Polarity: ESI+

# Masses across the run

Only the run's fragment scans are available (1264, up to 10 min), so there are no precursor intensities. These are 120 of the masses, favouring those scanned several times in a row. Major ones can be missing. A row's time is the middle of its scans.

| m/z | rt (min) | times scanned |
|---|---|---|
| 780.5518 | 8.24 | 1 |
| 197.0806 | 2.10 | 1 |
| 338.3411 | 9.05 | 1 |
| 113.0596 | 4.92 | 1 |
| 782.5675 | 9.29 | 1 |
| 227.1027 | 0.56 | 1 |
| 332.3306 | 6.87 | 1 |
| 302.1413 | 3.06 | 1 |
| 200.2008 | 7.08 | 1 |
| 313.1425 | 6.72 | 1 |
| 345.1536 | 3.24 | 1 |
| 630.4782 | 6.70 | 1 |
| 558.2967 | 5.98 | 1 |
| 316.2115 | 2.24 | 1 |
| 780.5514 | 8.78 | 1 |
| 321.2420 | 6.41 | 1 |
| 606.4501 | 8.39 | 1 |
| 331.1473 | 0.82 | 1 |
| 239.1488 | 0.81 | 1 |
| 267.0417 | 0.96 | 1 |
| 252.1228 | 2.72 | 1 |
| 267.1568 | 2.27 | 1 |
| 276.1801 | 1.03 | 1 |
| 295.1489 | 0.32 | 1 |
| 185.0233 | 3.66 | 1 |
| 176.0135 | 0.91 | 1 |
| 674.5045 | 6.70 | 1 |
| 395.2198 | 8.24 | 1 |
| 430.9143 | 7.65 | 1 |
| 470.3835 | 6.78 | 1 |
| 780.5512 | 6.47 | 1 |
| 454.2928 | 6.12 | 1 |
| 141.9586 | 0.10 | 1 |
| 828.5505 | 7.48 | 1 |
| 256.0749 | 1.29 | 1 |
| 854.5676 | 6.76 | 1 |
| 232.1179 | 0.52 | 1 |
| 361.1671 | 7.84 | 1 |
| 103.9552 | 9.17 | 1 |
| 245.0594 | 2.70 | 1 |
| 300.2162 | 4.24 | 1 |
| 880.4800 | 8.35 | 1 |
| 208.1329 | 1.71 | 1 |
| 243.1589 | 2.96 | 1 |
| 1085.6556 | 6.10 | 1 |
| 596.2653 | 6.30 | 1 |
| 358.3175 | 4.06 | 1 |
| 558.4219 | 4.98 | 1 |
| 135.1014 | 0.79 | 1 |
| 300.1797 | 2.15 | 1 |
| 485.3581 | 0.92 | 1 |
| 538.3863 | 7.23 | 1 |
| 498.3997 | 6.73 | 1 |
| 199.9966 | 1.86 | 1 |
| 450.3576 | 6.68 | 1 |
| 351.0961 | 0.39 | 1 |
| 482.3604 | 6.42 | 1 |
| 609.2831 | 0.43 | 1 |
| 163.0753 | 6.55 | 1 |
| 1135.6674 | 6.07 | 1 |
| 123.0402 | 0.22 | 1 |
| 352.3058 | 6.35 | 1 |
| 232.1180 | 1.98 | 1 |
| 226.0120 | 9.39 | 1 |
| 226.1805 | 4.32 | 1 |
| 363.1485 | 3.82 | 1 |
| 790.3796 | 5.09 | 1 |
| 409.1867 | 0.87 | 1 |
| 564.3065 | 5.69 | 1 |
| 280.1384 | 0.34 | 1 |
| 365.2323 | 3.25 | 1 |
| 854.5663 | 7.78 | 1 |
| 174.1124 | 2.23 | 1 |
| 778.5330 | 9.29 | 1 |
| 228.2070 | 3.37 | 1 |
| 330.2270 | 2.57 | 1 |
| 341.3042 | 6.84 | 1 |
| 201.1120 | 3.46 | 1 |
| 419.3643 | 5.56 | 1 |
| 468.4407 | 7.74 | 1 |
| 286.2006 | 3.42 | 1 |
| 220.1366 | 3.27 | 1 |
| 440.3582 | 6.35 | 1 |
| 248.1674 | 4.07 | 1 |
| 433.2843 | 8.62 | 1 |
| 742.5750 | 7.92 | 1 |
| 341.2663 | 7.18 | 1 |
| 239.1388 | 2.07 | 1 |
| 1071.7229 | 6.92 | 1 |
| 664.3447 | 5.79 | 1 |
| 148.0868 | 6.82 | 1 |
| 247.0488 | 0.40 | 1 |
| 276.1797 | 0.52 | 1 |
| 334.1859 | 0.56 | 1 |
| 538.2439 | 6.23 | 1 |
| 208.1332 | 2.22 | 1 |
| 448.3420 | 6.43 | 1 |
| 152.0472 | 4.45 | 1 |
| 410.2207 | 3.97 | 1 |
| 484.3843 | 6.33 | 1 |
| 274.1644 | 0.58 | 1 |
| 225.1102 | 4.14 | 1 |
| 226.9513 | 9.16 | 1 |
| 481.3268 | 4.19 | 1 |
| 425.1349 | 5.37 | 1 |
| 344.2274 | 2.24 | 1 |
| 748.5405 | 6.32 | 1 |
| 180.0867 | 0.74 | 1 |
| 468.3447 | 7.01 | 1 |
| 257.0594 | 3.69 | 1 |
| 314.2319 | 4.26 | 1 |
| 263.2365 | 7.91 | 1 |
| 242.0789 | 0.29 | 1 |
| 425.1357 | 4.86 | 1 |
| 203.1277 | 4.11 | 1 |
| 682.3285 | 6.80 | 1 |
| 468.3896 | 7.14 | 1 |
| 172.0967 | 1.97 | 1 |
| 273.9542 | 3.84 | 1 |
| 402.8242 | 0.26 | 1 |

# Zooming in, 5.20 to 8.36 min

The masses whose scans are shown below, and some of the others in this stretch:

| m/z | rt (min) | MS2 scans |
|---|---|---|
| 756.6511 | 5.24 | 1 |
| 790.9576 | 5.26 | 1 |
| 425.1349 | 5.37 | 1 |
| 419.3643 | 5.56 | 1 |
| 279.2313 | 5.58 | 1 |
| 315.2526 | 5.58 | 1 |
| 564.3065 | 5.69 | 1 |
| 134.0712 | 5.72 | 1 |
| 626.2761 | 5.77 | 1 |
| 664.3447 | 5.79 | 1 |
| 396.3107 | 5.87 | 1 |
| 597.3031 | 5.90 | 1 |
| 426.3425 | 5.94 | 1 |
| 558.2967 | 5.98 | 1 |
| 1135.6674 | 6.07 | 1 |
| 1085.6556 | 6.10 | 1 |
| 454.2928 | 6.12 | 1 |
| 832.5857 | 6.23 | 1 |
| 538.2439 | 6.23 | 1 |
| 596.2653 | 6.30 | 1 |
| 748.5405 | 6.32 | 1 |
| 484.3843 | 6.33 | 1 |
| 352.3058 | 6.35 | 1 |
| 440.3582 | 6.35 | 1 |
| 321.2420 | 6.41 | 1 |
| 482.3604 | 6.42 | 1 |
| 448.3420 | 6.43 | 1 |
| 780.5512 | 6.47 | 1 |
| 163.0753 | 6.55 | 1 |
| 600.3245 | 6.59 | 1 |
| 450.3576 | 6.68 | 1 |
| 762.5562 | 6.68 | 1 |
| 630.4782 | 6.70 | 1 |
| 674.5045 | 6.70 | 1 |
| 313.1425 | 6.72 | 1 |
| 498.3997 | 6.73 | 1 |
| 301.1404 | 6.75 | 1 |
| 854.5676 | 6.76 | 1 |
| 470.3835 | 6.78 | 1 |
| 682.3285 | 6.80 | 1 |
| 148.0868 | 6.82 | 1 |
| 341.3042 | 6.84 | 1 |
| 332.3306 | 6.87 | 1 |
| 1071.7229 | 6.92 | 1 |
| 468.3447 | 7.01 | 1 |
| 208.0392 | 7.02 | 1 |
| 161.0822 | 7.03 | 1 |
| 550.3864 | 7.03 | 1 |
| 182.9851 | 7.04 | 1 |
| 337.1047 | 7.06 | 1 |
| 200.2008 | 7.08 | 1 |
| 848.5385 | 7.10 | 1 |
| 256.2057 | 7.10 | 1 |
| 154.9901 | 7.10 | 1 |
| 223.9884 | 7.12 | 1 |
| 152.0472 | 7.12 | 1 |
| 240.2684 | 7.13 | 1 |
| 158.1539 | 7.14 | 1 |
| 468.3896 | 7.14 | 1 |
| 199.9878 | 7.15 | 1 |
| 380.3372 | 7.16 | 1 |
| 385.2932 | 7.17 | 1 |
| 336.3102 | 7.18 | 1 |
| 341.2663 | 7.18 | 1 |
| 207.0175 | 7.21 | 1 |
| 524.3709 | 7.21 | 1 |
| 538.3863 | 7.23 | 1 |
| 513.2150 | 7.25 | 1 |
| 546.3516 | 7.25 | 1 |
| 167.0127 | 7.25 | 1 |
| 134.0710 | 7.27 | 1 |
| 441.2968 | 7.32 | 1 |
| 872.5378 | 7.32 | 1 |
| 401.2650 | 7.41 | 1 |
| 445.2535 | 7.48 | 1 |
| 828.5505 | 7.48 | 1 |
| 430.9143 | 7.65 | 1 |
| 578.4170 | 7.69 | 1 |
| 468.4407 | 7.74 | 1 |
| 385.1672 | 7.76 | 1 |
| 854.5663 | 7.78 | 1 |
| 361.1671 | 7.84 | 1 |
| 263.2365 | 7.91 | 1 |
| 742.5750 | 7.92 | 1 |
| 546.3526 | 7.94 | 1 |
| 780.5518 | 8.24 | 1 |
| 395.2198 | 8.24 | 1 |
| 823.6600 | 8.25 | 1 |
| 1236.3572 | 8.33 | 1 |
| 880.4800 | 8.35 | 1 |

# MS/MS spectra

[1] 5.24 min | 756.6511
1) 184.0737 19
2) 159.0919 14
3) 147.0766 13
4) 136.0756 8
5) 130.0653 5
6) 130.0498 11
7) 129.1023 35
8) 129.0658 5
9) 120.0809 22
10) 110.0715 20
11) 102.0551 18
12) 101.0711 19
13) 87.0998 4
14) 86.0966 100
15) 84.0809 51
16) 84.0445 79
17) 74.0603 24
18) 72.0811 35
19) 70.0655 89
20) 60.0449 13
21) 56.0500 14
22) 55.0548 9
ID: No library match. No formula scored well. Low-mass fragments fit 159.0919 C10H11N2+, 147.0766 C5H11N2O3+, 136.0756 C8H10NO+, 130.0653 C9H8N+, 130.0498 C5H8NO3+, 129.1023 C6H13N2O+, 129.0658 C5H9N2O2+, 120.0809 C8H10N+, 110.0715 C5H8N3+, 102.0551 C4H8NO2+, 101.0711 C4H9N2O+, 86.0966 C5H12N+, 84.0809 C5H10N+, 84.0445 C4H6NO+, 74.0603 C3H8NO+, 72.0811 C4H10N+, 70.0655 C4H8N+, 60.0449 C2H6NO+, 56.0500 C3H6N+, 55.0548 C4H7+. Commonly read as 120.0809 (phenylalanine immonium), 110.0715 (histidine immonium), 84.0809 (lysine or pipecolate immonium), though other structures fit.

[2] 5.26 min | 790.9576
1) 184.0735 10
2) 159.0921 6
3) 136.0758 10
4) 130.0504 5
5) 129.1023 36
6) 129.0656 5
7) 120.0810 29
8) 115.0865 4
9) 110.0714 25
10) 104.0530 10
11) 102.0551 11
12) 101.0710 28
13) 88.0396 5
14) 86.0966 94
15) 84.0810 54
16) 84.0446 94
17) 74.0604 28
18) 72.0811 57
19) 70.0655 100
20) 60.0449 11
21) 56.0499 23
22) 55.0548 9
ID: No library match. No formula scored well. Low-mass fragments fit 159.0921 C10H11N2+, 136.0758 C8H10NO+, 129.1023 C6H13N2O+, 120.0810 C8H10N+, 110.0714 C5H8N3+, 102.0551 C4H8NO2+, 101.0710 C4H9N2O+, 86.0966 C5H12N+, 84.0810 C5H10N+, 84.0446 C4H6NO+, 74.0604 C3H8NO+, 72.0811 C4H10N+, 70.0655 C4H8N+, 60.0449 C2H6NO+, 56.0499 C3H6N+, 55.0548 C4H7+. Commonly read as 120.0810 (phenylalanine immonium), 110.0714 (histidine immonium), 84.0810 (lysine or pipecolate immonium), though other structures fit.

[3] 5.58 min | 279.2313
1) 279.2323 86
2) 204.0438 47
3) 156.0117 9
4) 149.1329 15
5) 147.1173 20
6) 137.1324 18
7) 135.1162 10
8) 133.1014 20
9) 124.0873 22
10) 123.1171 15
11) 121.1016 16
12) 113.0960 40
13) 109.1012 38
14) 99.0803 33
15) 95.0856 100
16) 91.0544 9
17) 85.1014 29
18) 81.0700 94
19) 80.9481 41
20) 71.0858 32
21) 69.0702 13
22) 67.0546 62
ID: Tentative composition C18H31O2+. (p = 0.86).
Peak assignments: 279.2323 C18H31O2+ precursor | 149.1329 C11H17+ | 147.1173 C11H15+ | 137.1324 C10H17+ | 135.1162 C10H15+ | 133.1014 C10H13+ | 123.1171 C9H15+ | 121.1016 C9H13+ | 113.0960 C7H13O+ | 109.1012 C8H13+ | 99.0803 C6H11O+ | 95.0856 C7H11+ | 91.0544 C7H7+ | 85.1014 C6H13+ | 81.0700 C6H9+ | 71.0858 C5H11+ | 69.0702 C5H9+ | 67.0546 C5H7+

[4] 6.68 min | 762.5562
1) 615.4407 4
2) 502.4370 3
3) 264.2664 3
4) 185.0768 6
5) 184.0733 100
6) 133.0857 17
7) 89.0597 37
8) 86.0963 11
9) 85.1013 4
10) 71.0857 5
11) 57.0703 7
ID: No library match. No formula scored well. Low-mass fragments fit 133.0857 C6H13O3+, 89.0597 C4H9O2+, 86.0963 C5H12N+, 71.0857 C5H11+, 57.0703 C4H9+. Commonly read as 133.0857 (polyethylene glycol unit), 89.0597 (polyethylene glycol unit), though other structures fit.

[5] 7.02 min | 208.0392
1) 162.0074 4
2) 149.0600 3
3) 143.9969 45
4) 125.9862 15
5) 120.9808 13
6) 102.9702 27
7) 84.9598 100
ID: Reads as calcium adduct ion (CaC7H10N3O2+). (p = 0.80)

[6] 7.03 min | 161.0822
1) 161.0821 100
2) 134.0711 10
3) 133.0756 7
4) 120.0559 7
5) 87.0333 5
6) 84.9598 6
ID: Composition C8H9N4+; not identified further.

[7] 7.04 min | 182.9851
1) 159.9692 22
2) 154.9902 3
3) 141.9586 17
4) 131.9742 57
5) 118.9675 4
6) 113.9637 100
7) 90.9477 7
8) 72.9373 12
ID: Likely inorganic or metal-containing ion. (p = 0.80)

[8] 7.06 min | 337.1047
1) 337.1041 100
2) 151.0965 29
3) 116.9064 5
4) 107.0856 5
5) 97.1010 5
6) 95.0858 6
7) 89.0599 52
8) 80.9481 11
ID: [M+Na]+ of C18H18O5, probably Diethylene glycol dibenzoate, O=C(OCCOCCOC(=O)c1ccccc1)c1ccccc1. This ion alone may not settle the call. (p = 0.73).
Peak assignments: 337.1041 C18H18NaO5+ precursor | 107.0856 C8H11+ | 97.1010 C7H13+ | 95.0858 C7H11+

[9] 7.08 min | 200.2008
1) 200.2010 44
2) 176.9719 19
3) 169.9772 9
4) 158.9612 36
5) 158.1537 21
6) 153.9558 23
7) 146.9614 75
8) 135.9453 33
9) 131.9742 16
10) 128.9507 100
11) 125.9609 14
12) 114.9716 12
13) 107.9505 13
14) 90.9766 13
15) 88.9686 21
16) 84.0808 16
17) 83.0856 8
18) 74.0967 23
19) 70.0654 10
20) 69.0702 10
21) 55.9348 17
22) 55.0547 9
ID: Tentative composition C12H26NO+. This scan alone may not settle the call. Much of the strong signal is not assigned to this ion.

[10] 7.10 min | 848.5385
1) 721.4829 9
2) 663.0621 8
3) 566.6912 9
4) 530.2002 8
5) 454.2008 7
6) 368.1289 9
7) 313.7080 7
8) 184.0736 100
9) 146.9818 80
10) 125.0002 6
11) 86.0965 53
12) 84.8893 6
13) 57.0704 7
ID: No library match. No formula scored well. Low-mass fragments fit 86.0965 C5H12N+, 57.0704 C4H9+.

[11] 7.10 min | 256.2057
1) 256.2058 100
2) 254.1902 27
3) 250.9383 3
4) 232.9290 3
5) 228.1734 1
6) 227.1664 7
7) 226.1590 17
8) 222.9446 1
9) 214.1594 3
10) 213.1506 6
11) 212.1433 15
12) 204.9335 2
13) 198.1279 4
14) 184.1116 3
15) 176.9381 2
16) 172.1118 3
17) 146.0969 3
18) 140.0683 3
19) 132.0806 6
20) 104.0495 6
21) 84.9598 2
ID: Tentative composition C18H26N+. (p = 0.89).
Peak assignments: 256.2058 C18H26N+ precursor | 227.1664 C16H21N+• | 226.1590 C16H20N+ (loss of C2H6) | 214.1594 C15H20N+ (loss of C3H6) | 213.1506 C15H19N+• | 212.1433 C15H18N+ (loss of C3H8) | 198.1279 C14H16N+ (loss of C4H10) | 184.1116 C13H14N+ (loss of C5H12) | 172.1118 C12H14N+ (loss of C6H12) | 146.0969 C10H12N+ | 132.0806 C9H10N+ | 104.0495 C7H6N+

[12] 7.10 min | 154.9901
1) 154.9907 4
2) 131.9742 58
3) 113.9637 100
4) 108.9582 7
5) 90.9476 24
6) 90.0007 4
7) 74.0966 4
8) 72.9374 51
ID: Likely inorganic or metal-containing ion. (p = 0.80)

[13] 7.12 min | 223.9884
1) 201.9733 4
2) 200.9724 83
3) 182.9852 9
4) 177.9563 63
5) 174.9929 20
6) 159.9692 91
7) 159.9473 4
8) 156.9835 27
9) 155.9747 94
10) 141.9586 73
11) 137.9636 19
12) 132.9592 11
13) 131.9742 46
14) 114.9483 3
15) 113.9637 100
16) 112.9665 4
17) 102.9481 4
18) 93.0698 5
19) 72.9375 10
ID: Likely inorganic or metal-containing ion. (p = 0.80)

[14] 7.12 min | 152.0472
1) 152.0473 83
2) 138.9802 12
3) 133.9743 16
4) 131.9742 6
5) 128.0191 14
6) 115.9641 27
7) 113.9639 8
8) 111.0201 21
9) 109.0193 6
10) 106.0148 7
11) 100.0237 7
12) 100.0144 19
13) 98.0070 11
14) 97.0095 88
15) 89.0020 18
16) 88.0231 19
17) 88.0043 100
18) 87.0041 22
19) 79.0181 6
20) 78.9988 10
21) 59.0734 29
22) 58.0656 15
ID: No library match. No formula scored well. Low-mass fragments fit 79.0181 C5H3O+, 58.0656 C3H8N+.

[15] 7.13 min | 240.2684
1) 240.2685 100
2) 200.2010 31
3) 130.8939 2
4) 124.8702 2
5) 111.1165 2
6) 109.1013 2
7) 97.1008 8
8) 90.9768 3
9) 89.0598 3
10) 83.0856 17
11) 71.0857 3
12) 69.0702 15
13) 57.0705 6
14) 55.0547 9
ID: Composition C16H34N+; not identified further. (p = 1.00).
Peak assignments: 240.2685 C16H34N+ precursor | 111.1165 C8H15+ | 109.1013 C8H13+ | 97.1008 C7H13+ | 83.0856 C6H11+ | 71.0857 C5H11+ | 69.0702 C5H9+ | 57.0705 C4H9+ | 55.0547 C4H7+

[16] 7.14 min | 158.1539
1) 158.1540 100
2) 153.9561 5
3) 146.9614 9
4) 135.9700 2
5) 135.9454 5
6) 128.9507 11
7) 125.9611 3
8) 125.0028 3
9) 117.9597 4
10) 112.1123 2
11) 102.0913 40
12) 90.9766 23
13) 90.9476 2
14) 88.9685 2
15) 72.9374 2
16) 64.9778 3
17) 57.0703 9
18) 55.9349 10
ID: Ion C9H20NO+, likely [M+H]+ of C9H19NO; structure open.

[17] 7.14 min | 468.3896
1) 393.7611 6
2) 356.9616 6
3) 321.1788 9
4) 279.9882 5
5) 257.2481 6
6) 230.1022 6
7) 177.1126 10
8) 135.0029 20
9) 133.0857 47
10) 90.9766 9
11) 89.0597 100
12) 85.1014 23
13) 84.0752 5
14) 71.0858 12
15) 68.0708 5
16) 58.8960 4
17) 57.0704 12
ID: [M+NH4]+ of C24H50O7; a weak lead is Hexaethylene glycol monododecyl ether, CCCCCCCCCCCCOCCOCCOCCOCCOCCOCCO or something close to it. (p = 0.52). Class: Organooxygen compounds.
Ranked candidates for C24H50O7 [M+NH4]+: Hexaethylene glycol monododecyl ether, CCCCCCCCCCCCOCCOCCOCCOCCOCCOCCO: 45% | none of these: 55%
Peak assignments: 257.2481 C16H33O2+ | 85.1014 C6H13+ | 71.0858 C5H11+ | 57.0704 C4H9+

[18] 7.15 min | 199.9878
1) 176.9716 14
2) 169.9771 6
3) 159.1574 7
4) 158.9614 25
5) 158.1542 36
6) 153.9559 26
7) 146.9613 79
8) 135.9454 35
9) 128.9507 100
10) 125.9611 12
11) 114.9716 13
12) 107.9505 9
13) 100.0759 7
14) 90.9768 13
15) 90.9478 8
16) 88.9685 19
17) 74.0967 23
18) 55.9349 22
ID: Likely inorganic or metal-containing ion. (p = 0.80)

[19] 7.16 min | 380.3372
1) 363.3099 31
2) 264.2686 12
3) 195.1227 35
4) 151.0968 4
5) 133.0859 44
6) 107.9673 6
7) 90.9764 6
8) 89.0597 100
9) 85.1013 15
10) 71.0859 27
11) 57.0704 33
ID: [M+NH4]+ of C20H42O5; a weak lead is 3,6,9,12-Tetraoxatetracosan-1-ol, CCCCCCCCCCCCOCCOCCOCCOCCO or something close to it. (p = 0.65).
Peak assignments: 363.3099 C20H43O5+ (loss of NH3) | 264.2686 C18H34N+ | 195.1227 C8H19O5+ | 85.1013 C6H13+ | 71.0859 C5H11+ | 57.0704 C4H9+

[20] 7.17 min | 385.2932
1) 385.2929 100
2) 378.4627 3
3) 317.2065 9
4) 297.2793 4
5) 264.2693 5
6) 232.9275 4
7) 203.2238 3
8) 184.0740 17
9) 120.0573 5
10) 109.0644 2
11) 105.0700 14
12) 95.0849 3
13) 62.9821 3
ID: Elutes with scan 19, and together they fit one molecule, C20H42O5, as [M+NH4]+ there and [M+Na]+ here. From this scan alone: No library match. No formula scored well. Low-mass fragments fit 105.0700 C8H9+, 95.0849 C7H11+.

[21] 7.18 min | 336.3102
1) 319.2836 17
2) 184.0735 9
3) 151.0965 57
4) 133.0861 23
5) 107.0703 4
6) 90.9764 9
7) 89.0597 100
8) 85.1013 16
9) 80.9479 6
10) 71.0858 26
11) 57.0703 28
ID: [M+NH4]+ of C18H38O4; a weak lead is Triethylene Glycol Monododecyl Ether, CCCCCCCCCCCCOCCOCCOCCO or something close to it. (p = 0.69). Class: Organooxygen compounds.
Peak assignments: 319.2836 C18H39O4+ (loss of NH3) | 151.0965 C6H15O4+ | 107.0703 C4H11O3+ | 85.1013 C6H13+ | 71.0858 C5H11+ | 57.0703 C4H9+

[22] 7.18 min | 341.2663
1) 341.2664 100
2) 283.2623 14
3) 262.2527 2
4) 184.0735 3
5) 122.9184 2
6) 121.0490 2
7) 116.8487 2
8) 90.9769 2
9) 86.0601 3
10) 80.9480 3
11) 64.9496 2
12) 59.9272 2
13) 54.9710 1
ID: Elutes with scan 21, and the two masses fit one molecule, C18H38O4, as [M+NH4]+ there and [M+Na]+ here. So this ion is probably C18H38NaO4+.

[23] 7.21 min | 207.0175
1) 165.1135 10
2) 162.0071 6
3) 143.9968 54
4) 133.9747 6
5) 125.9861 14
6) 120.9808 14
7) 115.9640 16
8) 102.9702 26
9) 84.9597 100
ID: Likely inorganic or metal-containing ion. (p = 0.80)

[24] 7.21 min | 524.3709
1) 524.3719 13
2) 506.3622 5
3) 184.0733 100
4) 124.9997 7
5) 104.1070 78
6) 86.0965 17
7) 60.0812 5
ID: Level 3: LPC 18:0 | C26H54NO7P | [M+H]+. Branching and the place of the chain on the backbone are not determined.
Peak assignments: 524.3719 C26H55NO7P+ precursor | 506.3622 C26H53NO6P+ (loss of H2O) | 184.0733 C5H15NO4P+ | 124.9997 C2H6O4P+ | 104.1070 C5H14NO+ | 86.0965 C5H12N+ | 60.0812 C3H10N+

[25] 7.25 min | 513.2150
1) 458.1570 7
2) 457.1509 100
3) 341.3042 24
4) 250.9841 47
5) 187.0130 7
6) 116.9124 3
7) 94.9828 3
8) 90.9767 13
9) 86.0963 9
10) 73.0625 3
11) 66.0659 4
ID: Tentative composition C23H40NaO7P2+. This ion alone may not settle the call. (p = 0.68).
Peak assignments: 457.1509 C19H32NaO7P2+ (loss of C4H8) | 250.9841 C5H10NaO6P2+ | 187.0130 C5H9NaO4P+

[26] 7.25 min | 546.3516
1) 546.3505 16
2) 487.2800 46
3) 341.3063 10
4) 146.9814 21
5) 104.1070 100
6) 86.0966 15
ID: Comes out with scan 24, and the two masses fit one molecule, C26H54NO7P, as [M+H]+ there and [M+Na]+ here. That would make the ion C26H54NNaO7P+.
Peak assignments: 546.3505 C26H54NNaO7P+ precursor | 487.2800 C23H45NaO7P+ (loss of C3H9N) | 341.3063 C21H41O3+ | 146.9814 C2H5NaO4P+ | 104.1070 C5H14NO+ | 86.0966 C5H12N+

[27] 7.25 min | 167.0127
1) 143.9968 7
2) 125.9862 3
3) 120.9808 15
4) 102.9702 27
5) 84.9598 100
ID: Likely inorganic or metal-containing ion. (p = 0.80)

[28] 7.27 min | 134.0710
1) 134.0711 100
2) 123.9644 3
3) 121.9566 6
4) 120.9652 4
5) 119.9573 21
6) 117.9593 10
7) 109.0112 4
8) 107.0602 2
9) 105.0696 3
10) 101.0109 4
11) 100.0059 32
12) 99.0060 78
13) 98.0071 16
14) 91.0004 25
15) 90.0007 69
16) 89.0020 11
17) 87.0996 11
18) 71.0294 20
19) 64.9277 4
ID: Composition C7H8N3+; not identified further. This scan alone may not settle the call. Much of the strong signal is not assigned to this ion.

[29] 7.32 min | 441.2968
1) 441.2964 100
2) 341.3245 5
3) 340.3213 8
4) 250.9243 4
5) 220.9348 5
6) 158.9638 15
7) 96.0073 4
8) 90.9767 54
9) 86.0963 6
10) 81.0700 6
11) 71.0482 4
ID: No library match. No formula scored well. Low-mass fragments fit 86.0963 C5H12N+, 81.0700 C6H9+.

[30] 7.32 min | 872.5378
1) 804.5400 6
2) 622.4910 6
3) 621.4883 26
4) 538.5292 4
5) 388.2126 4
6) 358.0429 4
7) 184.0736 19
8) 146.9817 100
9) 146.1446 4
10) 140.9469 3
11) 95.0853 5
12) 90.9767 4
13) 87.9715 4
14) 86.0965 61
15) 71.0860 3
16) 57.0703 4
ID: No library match. No formula scored well. Low-mass fragments fit 95.0853 C7H11+, 86.0965 C5H12N+.

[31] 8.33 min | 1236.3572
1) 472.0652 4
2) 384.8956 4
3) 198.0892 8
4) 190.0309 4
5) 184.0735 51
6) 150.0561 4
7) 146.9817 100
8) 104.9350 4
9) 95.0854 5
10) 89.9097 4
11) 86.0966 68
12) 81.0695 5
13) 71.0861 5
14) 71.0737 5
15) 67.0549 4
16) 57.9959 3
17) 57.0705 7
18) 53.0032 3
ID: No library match. No formula scored well. Low-mass fragments fit 86.0966 C5H12N+, 81.0695 C6H9+, 71.0861 C5H11+, 57.0705 C4H9+.

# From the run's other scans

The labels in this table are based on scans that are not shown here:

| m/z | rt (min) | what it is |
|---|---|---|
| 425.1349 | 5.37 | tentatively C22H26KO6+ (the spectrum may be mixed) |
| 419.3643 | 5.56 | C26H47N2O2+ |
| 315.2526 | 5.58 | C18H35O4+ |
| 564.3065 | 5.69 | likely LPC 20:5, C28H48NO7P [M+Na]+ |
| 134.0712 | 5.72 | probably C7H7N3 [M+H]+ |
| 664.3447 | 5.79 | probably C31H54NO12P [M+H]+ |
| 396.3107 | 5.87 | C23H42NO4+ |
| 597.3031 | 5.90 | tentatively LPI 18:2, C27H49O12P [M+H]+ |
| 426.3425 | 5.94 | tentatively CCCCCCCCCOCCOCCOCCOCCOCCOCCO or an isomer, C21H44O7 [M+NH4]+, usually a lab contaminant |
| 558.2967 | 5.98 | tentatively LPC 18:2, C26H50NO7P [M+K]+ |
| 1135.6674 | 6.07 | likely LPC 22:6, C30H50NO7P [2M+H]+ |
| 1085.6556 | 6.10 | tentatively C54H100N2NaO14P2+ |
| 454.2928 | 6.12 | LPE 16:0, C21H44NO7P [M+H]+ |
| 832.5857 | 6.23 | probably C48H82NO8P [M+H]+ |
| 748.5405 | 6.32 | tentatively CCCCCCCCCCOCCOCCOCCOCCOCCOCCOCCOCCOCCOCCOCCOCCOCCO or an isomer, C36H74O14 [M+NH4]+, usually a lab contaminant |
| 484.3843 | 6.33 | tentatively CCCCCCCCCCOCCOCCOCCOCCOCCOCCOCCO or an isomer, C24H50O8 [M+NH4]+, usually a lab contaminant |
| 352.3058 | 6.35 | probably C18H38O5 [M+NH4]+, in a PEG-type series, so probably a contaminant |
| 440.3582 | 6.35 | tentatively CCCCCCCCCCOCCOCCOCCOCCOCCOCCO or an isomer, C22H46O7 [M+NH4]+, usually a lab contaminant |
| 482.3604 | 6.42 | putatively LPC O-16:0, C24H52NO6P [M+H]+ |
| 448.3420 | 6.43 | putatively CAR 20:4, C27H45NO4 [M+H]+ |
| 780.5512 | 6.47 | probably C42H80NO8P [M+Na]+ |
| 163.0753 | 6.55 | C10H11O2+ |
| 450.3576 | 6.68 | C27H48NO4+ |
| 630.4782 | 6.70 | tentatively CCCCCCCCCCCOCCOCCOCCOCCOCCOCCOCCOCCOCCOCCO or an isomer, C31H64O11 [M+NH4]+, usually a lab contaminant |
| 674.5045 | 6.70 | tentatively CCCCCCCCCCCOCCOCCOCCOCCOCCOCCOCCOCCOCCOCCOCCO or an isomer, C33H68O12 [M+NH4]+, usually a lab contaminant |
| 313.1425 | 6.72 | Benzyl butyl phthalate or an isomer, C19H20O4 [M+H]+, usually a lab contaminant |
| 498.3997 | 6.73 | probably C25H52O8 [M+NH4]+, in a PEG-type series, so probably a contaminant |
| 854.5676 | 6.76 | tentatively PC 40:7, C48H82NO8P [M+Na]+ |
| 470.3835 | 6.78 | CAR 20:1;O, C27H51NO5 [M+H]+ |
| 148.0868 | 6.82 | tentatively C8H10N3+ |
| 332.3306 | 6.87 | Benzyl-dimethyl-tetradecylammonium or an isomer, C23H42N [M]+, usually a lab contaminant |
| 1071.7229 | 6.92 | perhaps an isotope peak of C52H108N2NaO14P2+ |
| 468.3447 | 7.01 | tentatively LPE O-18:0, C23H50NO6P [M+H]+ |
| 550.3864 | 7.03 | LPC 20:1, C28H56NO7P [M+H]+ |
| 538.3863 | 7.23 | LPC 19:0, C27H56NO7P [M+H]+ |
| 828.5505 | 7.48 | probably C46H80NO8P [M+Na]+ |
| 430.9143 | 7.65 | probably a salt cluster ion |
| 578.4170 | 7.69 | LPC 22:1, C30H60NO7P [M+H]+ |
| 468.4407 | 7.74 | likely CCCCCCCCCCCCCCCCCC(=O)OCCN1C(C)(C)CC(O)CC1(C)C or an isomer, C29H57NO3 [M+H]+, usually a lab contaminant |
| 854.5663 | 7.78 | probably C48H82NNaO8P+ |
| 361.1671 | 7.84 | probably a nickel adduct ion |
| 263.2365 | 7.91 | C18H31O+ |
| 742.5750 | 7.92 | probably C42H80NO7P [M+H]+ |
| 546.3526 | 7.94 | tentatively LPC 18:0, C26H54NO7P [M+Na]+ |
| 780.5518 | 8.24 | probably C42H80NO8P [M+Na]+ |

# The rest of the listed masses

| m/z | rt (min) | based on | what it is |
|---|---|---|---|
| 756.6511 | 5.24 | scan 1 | unassigned |
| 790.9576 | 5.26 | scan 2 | unassigned |
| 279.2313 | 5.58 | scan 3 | tentatively C18H31O2+ |
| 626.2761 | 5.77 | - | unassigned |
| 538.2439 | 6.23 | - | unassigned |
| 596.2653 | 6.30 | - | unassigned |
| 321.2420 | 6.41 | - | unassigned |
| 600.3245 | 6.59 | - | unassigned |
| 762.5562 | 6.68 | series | probably an ethoxylated polymer, one of a series 44.026 Da apart in neutral mass |
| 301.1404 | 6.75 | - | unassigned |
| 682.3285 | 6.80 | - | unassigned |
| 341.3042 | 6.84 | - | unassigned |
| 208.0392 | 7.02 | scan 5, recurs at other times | probably a calcium adduct ion (perhaps background, or a peak's tail) |
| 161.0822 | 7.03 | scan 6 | probably C8H9N4+ |
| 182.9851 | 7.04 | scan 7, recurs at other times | probably an inorganic or metal-containing ion (perhaps background, or a peak's tail) |
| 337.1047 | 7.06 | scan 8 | likely Diethylene glycol dibenzoate, C18H18O5 [M+Na]+, usually a lab contaminant |
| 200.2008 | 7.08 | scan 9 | tentatively C12H26NO+ (the spectrum may be mixed) |
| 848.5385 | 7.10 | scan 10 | unassigned |
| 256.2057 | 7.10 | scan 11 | tentatively C18H26N+ |
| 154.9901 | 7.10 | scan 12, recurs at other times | probably an inorganic or metal-containing ion (perhaps background, or a peak's tail) |
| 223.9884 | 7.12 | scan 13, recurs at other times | probably an inorganic or metal-containing ion (perhaps background, or a peak's tail) |
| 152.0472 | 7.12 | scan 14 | unassigned |
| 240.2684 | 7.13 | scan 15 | C16H34N+ |
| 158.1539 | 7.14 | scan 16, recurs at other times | probably C9H19NO [M+H]+ (perhaps background, or a peak's tail) |
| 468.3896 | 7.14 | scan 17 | tentatively Hexaethylene glycol monododecyl ether or an isomer, C24H50O7 [M+NH4]+, usually a lab contaminant |
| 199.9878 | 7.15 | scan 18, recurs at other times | probably an inorganic or metal-containing ion (perhaps background, or a peak's tail) |
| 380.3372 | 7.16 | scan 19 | tentatively 3,6,9,12-Tetraoxatetracosan-1-ol or an isomer, C20H42O5 [M+NH4]+, usually a lab contaminant |
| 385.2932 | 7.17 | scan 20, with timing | probably [M+Na]+ of the molecule that gives 380.3372 (tentatively 3,6,9,12-Tetraoxatetracosan-1-ol or an isomer), usually a lab contaminant |
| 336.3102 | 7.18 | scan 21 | tentatively Triethylene Glycol Monododecyl Ether or an isomer, C18H38O4 [M+NH4]+, usually a lab contaminant |
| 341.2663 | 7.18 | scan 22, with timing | probably [M+Na]+ of the molecule that gives 336.3102 (tentatively Triethylene Glycol Monododecyl Ether or an isomer), usually a lab contaminant |
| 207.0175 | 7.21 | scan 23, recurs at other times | probably an inorganic or metal-containing ion (perhaps background, or a peak's tail) |
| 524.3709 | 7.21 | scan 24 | LPC 18:0, C26H54NO7P [M+H]+ |
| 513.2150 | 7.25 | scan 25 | tentatively C23H40NaO7P2+ |
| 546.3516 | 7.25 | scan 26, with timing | probably [M+Na]+ of the molecule that gives 524.3709 (LPC 18:0) |
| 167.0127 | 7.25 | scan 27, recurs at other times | probably an inorganic or metal-containing ion (perhaps background, or a peak's tail) |
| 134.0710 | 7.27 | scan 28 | probably C7H8N3+ (the spectrum may be mixed) |
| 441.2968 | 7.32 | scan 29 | unassigned |
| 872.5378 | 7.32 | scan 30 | unassigned |
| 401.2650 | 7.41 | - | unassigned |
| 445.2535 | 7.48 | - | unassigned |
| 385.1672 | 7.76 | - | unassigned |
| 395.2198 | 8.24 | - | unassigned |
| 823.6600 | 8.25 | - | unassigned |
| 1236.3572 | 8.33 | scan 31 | unassigned |
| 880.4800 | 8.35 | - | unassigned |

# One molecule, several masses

- At 7.16 min, 2 masses probably come from one molecule, tentatively 3,6,9,12-Tetraoxatetracosan-1-ol or an isomer (C20H42O5), usually a lab contaminant: 380.3372 [M+NH4]+ and 385.2932 [M+Na]+.
- At 7.18 min, 2 masses probably come from one molecule, tentatively Triethylene Glycol Monododecyl Ether or an isomer (C18H38O4), usually a lab contaminant: 336.3102 [M+NH4]+ and 341.2663 [M+Na]+.
- At 7.21 min, 2 masses probably come from one molecule, LPC 18:0 (C26H54NO7P): 524.3709 [M+H]+ and 546.3516 [M+Na]+.